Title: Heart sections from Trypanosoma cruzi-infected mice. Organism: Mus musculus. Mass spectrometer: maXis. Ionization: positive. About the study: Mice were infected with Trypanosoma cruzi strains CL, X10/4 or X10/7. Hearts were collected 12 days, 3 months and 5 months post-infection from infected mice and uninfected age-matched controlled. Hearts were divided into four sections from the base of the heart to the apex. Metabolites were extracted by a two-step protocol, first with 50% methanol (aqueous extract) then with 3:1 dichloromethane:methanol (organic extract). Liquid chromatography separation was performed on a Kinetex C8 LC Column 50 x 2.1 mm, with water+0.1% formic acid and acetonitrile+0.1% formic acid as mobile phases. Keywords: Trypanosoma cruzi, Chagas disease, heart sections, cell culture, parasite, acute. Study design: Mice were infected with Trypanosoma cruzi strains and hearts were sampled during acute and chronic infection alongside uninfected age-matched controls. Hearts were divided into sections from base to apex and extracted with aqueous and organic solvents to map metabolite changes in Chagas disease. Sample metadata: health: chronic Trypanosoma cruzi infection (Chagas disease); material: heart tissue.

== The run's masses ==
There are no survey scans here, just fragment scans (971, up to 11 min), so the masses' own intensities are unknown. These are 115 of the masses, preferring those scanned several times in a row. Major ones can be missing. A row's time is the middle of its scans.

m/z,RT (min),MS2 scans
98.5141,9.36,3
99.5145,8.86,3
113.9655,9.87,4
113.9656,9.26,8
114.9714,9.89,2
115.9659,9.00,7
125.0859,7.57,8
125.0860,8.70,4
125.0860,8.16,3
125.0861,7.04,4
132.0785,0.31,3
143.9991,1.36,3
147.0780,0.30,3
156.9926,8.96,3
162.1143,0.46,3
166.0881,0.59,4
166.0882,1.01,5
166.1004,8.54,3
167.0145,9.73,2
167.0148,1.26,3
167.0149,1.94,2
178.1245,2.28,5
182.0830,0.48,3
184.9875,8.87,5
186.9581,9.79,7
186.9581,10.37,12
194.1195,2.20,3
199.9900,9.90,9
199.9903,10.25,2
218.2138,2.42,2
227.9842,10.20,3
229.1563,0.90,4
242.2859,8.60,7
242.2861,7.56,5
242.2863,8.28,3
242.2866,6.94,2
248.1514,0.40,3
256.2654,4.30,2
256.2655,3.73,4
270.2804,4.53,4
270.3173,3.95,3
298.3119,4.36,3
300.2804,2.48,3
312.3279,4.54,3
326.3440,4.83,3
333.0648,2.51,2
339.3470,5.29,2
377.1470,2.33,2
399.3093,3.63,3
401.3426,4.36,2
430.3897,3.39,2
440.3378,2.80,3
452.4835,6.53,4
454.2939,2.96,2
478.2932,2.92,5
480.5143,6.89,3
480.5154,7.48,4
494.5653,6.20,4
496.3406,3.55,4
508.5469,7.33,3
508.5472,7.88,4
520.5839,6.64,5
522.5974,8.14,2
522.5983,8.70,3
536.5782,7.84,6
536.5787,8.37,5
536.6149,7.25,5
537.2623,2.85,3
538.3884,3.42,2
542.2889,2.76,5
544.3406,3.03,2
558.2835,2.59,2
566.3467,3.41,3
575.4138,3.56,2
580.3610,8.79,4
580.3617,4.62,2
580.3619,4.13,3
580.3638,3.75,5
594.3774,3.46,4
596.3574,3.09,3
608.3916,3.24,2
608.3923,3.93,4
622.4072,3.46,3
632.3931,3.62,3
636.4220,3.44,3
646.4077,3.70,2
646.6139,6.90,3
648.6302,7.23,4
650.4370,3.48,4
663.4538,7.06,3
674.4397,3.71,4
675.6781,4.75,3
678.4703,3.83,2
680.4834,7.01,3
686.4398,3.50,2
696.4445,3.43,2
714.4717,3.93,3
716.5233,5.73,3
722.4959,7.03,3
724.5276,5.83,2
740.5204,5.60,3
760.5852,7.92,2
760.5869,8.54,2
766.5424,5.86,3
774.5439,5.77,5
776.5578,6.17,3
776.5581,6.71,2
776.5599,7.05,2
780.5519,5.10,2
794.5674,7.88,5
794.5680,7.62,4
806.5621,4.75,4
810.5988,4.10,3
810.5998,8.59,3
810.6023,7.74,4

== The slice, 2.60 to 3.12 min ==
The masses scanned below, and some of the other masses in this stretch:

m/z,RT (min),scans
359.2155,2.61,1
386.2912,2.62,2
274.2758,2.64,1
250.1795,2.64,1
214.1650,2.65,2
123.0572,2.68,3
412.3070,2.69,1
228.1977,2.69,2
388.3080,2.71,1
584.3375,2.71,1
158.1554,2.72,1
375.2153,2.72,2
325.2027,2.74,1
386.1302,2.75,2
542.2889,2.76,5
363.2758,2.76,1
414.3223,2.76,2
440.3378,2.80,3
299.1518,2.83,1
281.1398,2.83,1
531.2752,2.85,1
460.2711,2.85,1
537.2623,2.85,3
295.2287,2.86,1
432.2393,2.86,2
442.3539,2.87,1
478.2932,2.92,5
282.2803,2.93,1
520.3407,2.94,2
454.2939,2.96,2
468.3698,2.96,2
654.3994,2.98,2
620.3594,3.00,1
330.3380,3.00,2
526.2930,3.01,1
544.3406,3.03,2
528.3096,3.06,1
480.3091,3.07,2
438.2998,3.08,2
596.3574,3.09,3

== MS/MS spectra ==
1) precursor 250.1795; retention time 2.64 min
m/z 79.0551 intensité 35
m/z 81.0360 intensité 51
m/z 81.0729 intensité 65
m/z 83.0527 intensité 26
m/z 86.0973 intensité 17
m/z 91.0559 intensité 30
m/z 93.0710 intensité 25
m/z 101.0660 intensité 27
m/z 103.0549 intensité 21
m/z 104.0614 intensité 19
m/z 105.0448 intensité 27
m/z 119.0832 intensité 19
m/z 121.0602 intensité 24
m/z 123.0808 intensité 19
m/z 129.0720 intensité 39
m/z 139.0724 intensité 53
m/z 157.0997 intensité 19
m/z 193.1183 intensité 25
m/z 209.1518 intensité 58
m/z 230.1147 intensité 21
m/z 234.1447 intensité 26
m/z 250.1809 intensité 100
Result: Composition C13H25NNaO2+; not identified further. Another ion of the same compound would help confirm this.

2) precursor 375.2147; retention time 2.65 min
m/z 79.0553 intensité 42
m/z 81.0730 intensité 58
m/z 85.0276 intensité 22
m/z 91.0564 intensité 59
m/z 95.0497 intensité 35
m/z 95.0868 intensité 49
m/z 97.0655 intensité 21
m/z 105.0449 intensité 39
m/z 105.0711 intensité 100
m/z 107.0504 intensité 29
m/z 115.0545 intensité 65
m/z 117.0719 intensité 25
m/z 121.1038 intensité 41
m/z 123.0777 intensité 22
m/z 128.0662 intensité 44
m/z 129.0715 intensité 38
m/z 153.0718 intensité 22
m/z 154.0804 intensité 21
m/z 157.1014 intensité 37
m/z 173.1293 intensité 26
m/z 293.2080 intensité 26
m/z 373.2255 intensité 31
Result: Composition C22H31O5+; not identified further. A better scan would help confirm this. Some main peaks are unassigned, so the spectrum may be mixed.

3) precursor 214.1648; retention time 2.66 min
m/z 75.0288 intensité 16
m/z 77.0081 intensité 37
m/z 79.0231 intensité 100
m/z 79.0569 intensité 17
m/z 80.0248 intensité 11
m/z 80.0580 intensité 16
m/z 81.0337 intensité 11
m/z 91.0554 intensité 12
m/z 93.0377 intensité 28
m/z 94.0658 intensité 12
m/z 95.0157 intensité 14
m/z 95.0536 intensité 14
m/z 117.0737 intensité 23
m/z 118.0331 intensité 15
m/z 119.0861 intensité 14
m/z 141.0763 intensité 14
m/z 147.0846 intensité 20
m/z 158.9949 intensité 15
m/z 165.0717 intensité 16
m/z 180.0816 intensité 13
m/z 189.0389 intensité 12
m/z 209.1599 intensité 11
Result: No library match. No formula scored well.

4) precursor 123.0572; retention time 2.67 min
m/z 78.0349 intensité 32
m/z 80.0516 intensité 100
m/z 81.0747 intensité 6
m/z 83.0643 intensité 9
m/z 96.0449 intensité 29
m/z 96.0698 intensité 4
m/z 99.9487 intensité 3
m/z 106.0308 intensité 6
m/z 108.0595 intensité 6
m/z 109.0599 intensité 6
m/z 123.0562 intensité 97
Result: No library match. No formula scored well. Neutral losses: HNCO to 80.0516, CH3NO to 78.0349.

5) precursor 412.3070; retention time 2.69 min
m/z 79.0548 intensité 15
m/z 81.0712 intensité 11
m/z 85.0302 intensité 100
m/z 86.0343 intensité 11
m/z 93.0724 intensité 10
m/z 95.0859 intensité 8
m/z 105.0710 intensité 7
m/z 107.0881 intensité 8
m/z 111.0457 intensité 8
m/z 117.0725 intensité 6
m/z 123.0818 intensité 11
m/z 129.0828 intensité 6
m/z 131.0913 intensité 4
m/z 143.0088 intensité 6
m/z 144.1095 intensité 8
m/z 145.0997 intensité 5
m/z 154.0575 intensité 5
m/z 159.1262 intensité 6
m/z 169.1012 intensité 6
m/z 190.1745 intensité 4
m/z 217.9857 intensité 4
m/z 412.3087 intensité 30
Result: Best ion formula, uncertain: C23H42NO5+. Confidence 0.85. Class: Fatty Acyls.
Fragment ions:
  412.3087 precursor
  169.1012 C13H13+
  145.0997 C11H13+
  123.0818 C8H11O+
  111.0457 C6H7O2+
  105.0710 C8H9+
  95.0859 C7H11+
  85.0302 C4H5O2+
  81.0712 C6H9+
  79.0548 C6H7+

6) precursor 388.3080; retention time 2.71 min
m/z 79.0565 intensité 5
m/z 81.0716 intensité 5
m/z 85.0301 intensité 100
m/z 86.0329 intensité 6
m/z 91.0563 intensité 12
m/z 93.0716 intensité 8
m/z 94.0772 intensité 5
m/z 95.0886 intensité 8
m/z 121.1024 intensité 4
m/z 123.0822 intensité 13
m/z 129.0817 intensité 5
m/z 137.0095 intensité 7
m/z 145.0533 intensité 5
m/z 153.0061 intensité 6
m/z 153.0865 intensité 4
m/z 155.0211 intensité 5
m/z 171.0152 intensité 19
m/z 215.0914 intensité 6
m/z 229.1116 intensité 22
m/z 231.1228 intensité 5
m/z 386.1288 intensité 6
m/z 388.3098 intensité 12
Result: Best ion formula, uncertain: C21H42NO5+. Confidence 0.78.
Fragment ions:
  388.3098 precursor
  231.1228 C11H19O5+
  123.0822 C8H11O+
  121.1024 C9H13+
  93.0716 C7H9+
  85.0301 C4H5O2+
  81.0716 C6H9+

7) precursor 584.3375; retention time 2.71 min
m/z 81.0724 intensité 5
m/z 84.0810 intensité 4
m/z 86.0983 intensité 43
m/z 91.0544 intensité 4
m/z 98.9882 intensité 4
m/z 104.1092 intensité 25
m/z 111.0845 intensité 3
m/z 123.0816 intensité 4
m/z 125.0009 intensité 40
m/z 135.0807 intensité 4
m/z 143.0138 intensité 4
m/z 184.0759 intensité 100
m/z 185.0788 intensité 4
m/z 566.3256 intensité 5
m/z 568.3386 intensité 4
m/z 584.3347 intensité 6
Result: Tentatively the lipid LPC 22:6;O (C30H50NO8P, [M+H]+). Confidence 0.57.
Fragment ions:
  584.3347 precursor
  566.3256 C30H49NO7P+ loss of H2O
  184.0759 C12H10NO+
  86.0983 C5H12N+

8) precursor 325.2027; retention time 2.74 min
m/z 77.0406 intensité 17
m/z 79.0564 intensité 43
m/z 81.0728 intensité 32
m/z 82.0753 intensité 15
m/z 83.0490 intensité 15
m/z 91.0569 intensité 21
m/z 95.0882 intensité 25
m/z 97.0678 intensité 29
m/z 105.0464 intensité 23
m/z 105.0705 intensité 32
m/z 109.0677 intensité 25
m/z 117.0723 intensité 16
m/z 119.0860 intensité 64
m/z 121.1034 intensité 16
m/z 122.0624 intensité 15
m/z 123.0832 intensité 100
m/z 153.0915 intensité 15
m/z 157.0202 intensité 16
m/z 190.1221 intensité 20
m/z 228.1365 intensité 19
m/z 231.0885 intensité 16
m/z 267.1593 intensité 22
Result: Best ion formula, uncertain: C18H29O5+. A better scan would help confirm this. Some main peaks are unassigned, so the spectrum may be mixed.

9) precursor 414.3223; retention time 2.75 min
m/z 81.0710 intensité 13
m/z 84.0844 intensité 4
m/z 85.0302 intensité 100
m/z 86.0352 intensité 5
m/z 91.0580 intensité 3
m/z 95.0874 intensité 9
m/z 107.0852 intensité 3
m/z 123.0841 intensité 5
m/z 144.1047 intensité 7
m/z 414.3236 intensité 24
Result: Best ion formula, uncertain: C23H44NO5+. Confidence 0.87.
Fragment ions:
  414.3236 precursor
  95.0874 C7H11+
  85.0302 C4H5O2+
  81.0710 C6H9+

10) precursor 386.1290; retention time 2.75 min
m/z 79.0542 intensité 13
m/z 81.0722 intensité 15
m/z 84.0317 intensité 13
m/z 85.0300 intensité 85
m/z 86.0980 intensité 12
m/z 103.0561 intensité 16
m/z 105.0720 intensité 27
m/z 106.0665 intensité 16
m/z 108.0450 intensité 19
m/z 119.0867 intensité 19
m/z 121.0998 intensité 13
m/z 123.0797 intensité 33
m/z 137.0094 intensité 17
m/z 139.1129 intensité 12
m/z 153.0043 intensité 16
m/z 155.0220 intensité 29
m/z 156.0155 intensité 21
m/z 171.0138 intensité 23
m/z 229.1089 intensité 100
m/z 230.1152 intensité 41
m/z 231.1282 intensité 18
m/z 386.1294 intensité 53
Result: Likely formula C18H19N5O3S ([M+H]+, ion C18H20N5O3S+). A better scan would help confirm this. Confidence 0.76.
Chance of each structure for C18H19N5O3S [M+H]+:
  COc1ccc(C)c(Nc2nccnc2NS(=O)(=O)c2cccc(N)c2)c1 (14%)
  Nc1ccc(S(=O)(=O)Nc2nc3ccccc3nc2N2CCOCC2)cc1 (6%)
  none of these (80%)
Fragment ions:
  386.1294 precursor
  229.1089 C12H13N4O+
  153.0043 C4HN4O3+
  139.1129 C9H15O+
  137.0094 C4HN4O2+
  123.0797 C8H11O+
  121.0998 C9H13+
  119.0867 C9H11+
  108.0450 C6H6NO+
  106.0665 C7H8N+
  105.0720 C5H13S+
  86.0980 C5H12N+
  85.0300 C4H5O2+
  79.0542 C6H7+

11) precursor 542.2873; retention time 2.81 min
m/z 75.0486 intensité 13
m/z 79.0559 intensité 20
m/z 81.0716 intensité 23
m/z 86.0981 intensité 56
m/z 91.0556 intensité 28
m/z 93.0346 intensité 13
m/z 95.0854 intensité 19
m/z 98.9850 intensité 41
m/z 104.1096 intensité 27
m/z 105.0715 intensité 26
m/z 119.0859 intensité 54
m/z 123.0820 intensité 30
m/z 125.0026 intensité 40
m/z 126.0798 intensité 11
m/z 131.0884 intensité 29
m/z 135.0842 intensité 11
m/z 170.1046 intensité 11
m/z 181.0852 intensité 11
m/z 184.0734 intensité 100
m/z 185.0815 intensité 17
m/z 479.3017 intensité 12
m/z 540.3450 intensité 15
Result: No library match. No formula scored well. Small ions: 86.0981 C5H12N+, 81.0716 C6H9+, 79.0559 C6H7+.

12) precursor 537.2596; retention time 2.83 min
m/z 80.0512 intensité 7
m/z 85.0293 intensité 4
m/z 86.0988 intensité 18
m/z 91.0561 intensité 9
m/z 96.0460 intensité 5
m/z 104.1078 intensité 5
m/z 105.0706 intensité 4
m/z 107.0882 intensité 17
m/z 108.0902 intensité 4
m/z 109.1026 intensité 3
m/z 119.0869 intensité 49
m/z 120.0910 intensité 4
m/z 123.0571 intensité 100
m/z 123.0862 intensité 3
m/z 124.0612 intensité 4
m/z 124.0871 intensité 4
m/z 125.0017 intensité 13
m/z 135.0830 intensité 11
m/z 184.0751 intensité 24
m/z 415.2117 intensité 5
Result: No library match. No formula scored well. Small ions: 104.1078 C5H14NO+, 80.0512 C5H6N+.

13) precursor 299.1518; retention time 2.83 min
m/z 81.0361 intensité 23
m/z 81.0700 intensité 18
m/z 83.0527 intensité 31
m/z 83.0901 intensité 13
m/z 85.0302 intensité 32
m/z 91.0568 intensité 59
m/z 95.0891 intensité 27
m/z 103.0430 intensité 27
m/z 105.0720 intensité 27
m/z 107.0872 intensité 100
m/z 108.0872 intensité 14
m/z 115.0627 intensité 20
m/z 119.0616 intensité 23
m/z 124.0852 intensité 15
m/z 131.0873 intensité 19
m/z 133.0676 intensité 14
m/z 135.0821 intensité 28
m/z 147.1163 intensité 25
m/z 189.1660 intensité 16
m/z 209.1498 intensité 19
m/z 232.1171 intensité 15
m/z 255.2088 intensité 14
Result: Best ion formula, uncertain: C15H23O6+. A better scan would help confirm this. Some main peaks are unassigned, so the spectrum may be mixed.

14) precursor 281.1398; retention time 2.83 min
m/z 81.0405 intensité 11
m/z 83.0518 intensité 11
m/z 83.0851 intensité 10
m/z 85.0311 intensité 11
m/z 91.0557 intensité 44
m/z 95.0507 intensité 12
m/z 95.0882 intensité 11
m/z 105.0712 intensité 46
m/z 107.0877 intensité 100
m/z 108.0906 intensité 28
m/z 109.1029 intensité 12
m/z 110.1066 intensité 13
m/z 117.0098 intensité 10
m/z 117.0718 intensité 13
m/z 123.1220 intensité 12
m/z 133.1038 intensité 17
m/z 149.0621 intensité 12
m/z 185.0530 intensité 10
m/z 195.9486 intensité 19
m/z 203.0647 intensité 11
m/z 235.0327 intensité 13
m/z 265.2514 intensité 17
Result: Best ion formula, uncertain: C15H21O5+. Some main peaks are unassigned, so the spectrum may be mixed.

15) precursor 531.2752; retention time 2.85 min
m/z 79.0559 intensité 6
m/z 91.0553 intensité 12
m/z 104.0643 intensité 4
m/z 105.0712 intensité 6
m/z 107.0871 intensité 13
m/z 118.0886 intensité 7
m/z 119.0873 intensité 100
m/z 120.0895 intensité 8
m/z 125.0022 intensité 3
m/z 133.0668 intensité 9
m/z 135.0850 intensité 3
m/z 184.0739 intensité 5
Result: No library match. No formula scored well. Small ions: 107.0871 C8H11+, 79.0559 C6H7+.

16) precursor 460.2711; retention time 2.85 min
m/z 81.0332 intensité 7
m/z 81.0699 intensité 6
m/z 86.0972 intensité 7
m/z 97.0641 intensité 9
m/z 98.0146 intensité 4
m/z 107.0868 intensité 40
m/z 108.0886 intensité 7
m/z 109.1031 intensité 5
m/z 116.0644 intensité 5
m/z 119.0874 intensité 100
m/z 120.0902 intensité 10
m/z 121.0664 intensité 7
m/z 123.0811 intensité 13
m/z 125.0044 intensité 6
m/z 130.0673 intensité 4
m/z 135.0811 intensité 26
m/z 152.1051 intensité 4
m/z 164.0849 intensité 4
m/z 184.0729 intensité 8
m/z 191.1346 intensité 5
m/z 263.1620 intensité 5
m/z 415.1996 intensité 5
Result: Best ion formula, uncertain: C26H38NO6+. Confidence 0.74.
Fragment ions:
  263.1620 C16H23O3+
  135.0811 C9H11O+
  123.0811 C8H11O+
  121.0664 C8H9O+
  119.0874 C9H11+
  109.1031 C8H13+
  107.0868 C8H11+
  97.0641 C6H9O+
  86.0972 C5H12N+
  81.0699 C6H9+
  81.0332 C5H5O+

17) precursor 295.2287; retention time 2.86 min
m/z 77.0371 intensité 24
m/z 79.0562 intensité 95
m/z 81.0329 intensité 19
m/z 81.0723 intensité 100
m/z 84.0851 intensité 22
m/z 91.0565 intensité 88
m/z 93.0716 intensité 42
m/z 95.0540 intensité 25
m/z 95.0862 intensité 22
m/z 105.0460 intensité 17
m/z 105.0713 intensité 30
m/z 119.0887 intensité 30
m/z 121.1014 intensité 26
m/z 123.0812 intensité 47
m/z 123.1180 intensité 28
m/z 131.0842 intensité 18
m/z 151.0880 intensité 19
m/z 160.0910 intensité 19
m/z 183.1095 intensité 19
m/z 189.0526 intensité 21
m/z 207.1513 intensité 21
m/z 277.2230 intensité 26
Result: Best ion formula, uncertain: C18H31O3+. Some main peaks are unassigned, so the spectrum may be mixed.

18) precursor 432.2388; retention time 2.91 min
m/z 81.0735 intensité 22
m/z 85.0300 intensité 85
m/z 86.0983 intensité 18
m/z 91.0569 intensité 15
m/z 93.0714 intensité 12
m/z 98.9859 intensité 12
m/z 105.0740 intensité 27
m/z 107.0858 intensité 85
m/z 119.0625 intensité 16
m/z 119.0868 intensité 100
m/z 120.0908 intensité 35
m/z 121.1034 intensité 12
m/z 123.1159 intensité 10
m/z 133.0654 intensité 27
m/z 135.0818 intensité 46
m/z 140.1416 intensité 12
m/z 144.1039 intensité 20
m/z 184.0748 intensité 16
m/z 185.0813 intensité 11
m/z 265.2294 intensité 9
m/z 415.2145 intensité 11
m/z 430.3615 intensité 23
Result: Composition C24H34NO6+; not identified further. A better scan would help confirm this. Confidence 0.94.
Fragment ions:
  415.2145 C24H31O6+ loss of NH3
  185.0813 C9H13O4+
  184.0748 C12H10NO+
  140.1416 C9H18N+
  135.0818 C9H11O+
  133.0654 C9H9O+
  123.1159 C9H15+
  119.0868 C9H11+
  107.0858 C8H11+
  93.0714 C7H9+
  86.0983 C5H12N+
  85.0300 C4H5O2+

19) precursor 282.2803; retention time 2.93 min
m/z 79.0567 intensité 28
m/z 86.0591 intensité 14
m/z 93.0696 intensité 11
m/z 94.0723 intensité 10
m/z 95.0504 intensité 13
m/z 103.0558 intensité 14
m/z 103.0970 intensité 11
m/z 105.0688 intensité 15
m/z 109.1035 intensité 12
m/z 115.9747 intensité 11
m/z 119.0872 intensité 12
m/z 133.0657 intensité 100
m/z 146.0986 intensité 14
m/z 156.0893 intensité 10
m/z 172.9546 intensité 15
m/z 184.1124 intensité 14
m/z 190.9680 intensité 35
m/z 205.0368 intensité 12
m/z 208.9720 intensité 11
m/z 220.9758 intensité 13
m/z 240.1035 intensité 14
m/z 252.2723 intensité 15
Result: Best ion formula, uncertain: C18H36NO+. A better scan would help confirm this. Some main peaks are unassigned, so the spectrum may be mixed.

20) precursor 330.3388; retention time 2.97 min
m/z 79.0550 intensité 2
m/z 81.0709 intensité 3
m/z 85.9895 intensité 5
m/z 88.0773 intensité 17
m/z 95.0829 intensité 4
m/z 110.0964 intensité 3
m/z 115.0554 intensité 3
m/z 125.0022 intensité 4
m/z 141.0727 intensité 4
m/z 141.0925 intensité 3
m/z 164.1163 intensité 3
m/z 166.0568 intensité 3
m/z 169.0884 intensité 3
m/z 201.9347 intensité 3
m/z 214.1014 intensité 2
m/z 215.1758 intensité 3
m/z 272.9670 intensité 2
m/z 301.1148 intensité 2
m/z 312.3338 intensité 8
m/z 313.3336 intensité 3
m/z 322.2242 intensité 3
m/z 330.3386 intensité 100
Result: Best ion formula, uncertain: C20H44NO2+. A better scan would help confirm this.

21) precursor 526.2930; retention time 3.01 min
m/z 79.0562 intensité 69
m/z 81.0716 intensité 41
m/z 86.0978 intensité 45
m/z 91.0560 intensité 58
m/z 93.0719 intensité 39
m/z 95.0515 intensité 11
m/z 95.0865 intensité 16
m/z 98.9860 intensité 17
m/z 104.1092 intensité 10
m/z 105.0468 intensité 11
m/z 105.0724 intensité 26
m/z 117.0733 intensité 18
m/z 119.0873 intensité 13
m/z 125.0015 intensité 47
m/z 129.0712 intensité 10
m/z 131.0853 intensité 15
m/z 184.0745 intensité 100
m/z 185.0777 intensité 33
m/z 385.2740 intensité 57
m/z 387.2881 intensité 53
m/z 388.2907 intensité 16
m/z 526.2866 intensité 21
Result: Best ion formula, uncertain: C27H45NO7P+. Confidence 0.52.
Fragment ions:
  387.2881 C25H39O3+
  385.2740 C25H37O3+
  131.0853 C10H11+
  129.0712 C10H9+
  119.0873 C9H11+
  98.9860 H4O4P+
  95.0865 C7H11+
  91.0560 C7H7+
  86.0978 C5H12N+
  81.0716 C6H9+
  79.0562 C6H7+

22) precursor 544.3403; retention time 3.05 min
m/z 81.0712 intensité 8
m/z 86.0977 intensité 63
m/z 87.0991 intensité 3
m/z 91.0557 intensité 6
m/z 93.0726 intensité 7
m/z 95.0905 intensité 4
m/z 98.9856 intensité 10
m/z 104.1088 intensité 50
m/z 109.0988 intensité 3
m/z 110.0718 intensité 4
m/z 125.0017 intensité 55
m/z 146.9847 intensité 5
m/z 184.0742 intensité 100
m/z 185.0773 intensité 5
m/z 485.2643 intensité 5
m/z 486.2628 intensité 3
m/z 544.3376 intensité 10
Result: Tentatively the lipid LPC 20:4 (C28H50NO7P, [M+H]+). Confidence 0.60.
Fragment ions:
  544.3376 precursor
  485.2643 C25H42O7P+ loss of C3H9N
  146.9847 C4H4O4P+
  104.1088 C5H14NO+
  98.9856 H4O4P+
  91.0557 C7H7+
  86.0977 C5H12N+
  81.0712 C6H9+

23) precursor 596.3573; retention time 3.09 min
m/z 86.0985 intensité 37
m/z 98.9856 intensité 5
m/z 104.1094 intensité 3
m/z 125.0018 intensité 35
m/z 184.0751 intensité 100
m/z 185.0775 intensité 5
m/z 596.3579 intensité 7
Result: Likely the lipid PC 20:1;O2 (C28H54NO10P, [M+H]+). Confidence 0.78.
Fragment ions:
  596.3579 precursor
  98.9856 H4O4P+

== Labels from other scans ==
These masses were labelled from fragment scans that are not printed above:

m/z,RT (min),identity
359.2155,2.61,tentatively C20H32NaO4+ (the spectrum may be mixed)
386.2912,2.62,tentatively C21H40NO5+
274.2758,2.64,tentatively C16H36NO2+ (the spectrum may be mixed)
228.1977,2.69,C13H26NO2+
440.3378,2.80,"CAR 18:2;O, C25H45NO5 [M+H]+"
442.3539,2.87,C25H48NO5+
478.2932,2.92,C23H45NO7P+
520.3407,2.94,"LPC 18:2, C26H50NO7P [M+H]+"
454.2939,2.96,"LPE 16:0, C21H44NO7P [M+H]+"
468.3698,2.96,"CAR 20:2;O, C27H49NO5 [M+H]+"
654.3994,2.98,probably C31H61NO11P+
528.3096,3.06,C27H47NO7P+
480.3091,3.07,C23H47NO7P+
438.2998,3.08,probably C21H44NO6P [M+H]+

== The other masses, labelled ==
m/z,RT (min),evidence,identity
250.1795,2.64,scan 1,probably C13H25NNaO2+
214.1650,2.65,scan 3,unlabelled
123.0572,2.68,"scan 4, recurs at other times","unlabelled (perhaps background, or a peak's tail)"
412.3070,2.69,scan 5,tentatively C23H42NO5+
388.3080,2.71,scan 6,tentatively C21H42NO5+
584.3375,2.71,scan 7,"tentatively LPC 22:6;O, C30H50NO8P [M+H]+"
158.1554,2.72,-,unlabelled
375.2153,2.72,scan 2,probably C22H31O5+ (the spectrum may be mixed)
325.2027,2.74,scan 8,tentatively C18H29O5+ (the spectrum may be mixed)
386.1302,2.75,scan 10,probably C18H19N5O3S [M+H]+
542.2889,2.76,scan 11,unlabelled
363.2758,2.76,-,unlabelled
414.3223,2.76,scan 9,tentatively C23H44NO5+
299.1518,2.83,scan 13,tentatively C15H23O6+ (the spectrum may be mixed)
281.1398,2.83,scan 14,tentatively C15H21O5+ (the spectrum may be mixed)
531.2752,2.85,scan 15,unlabelled
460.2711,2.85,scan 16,tentatively C26H38NO6+
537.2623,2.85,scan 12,unlabelled
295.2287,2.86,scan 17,tentatively C18H31O3+ (the spectrum may be mixed)
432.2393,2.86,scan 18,probably C24H34NO6+
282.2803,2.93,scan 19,tentatively C18H36NO+ (the spectrum may be mixed)
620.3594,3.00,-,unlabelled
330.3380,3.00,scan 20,tentatively C20H44NO2+
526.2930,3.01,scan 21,tentatively C27H45NO7P+
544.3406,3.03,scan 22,"tentatively LPC 20:4, C28H50NO7P [M+H]+"
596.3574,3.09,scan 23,"likely PC 20:1;O2, C28H54NO10P [M+H]+"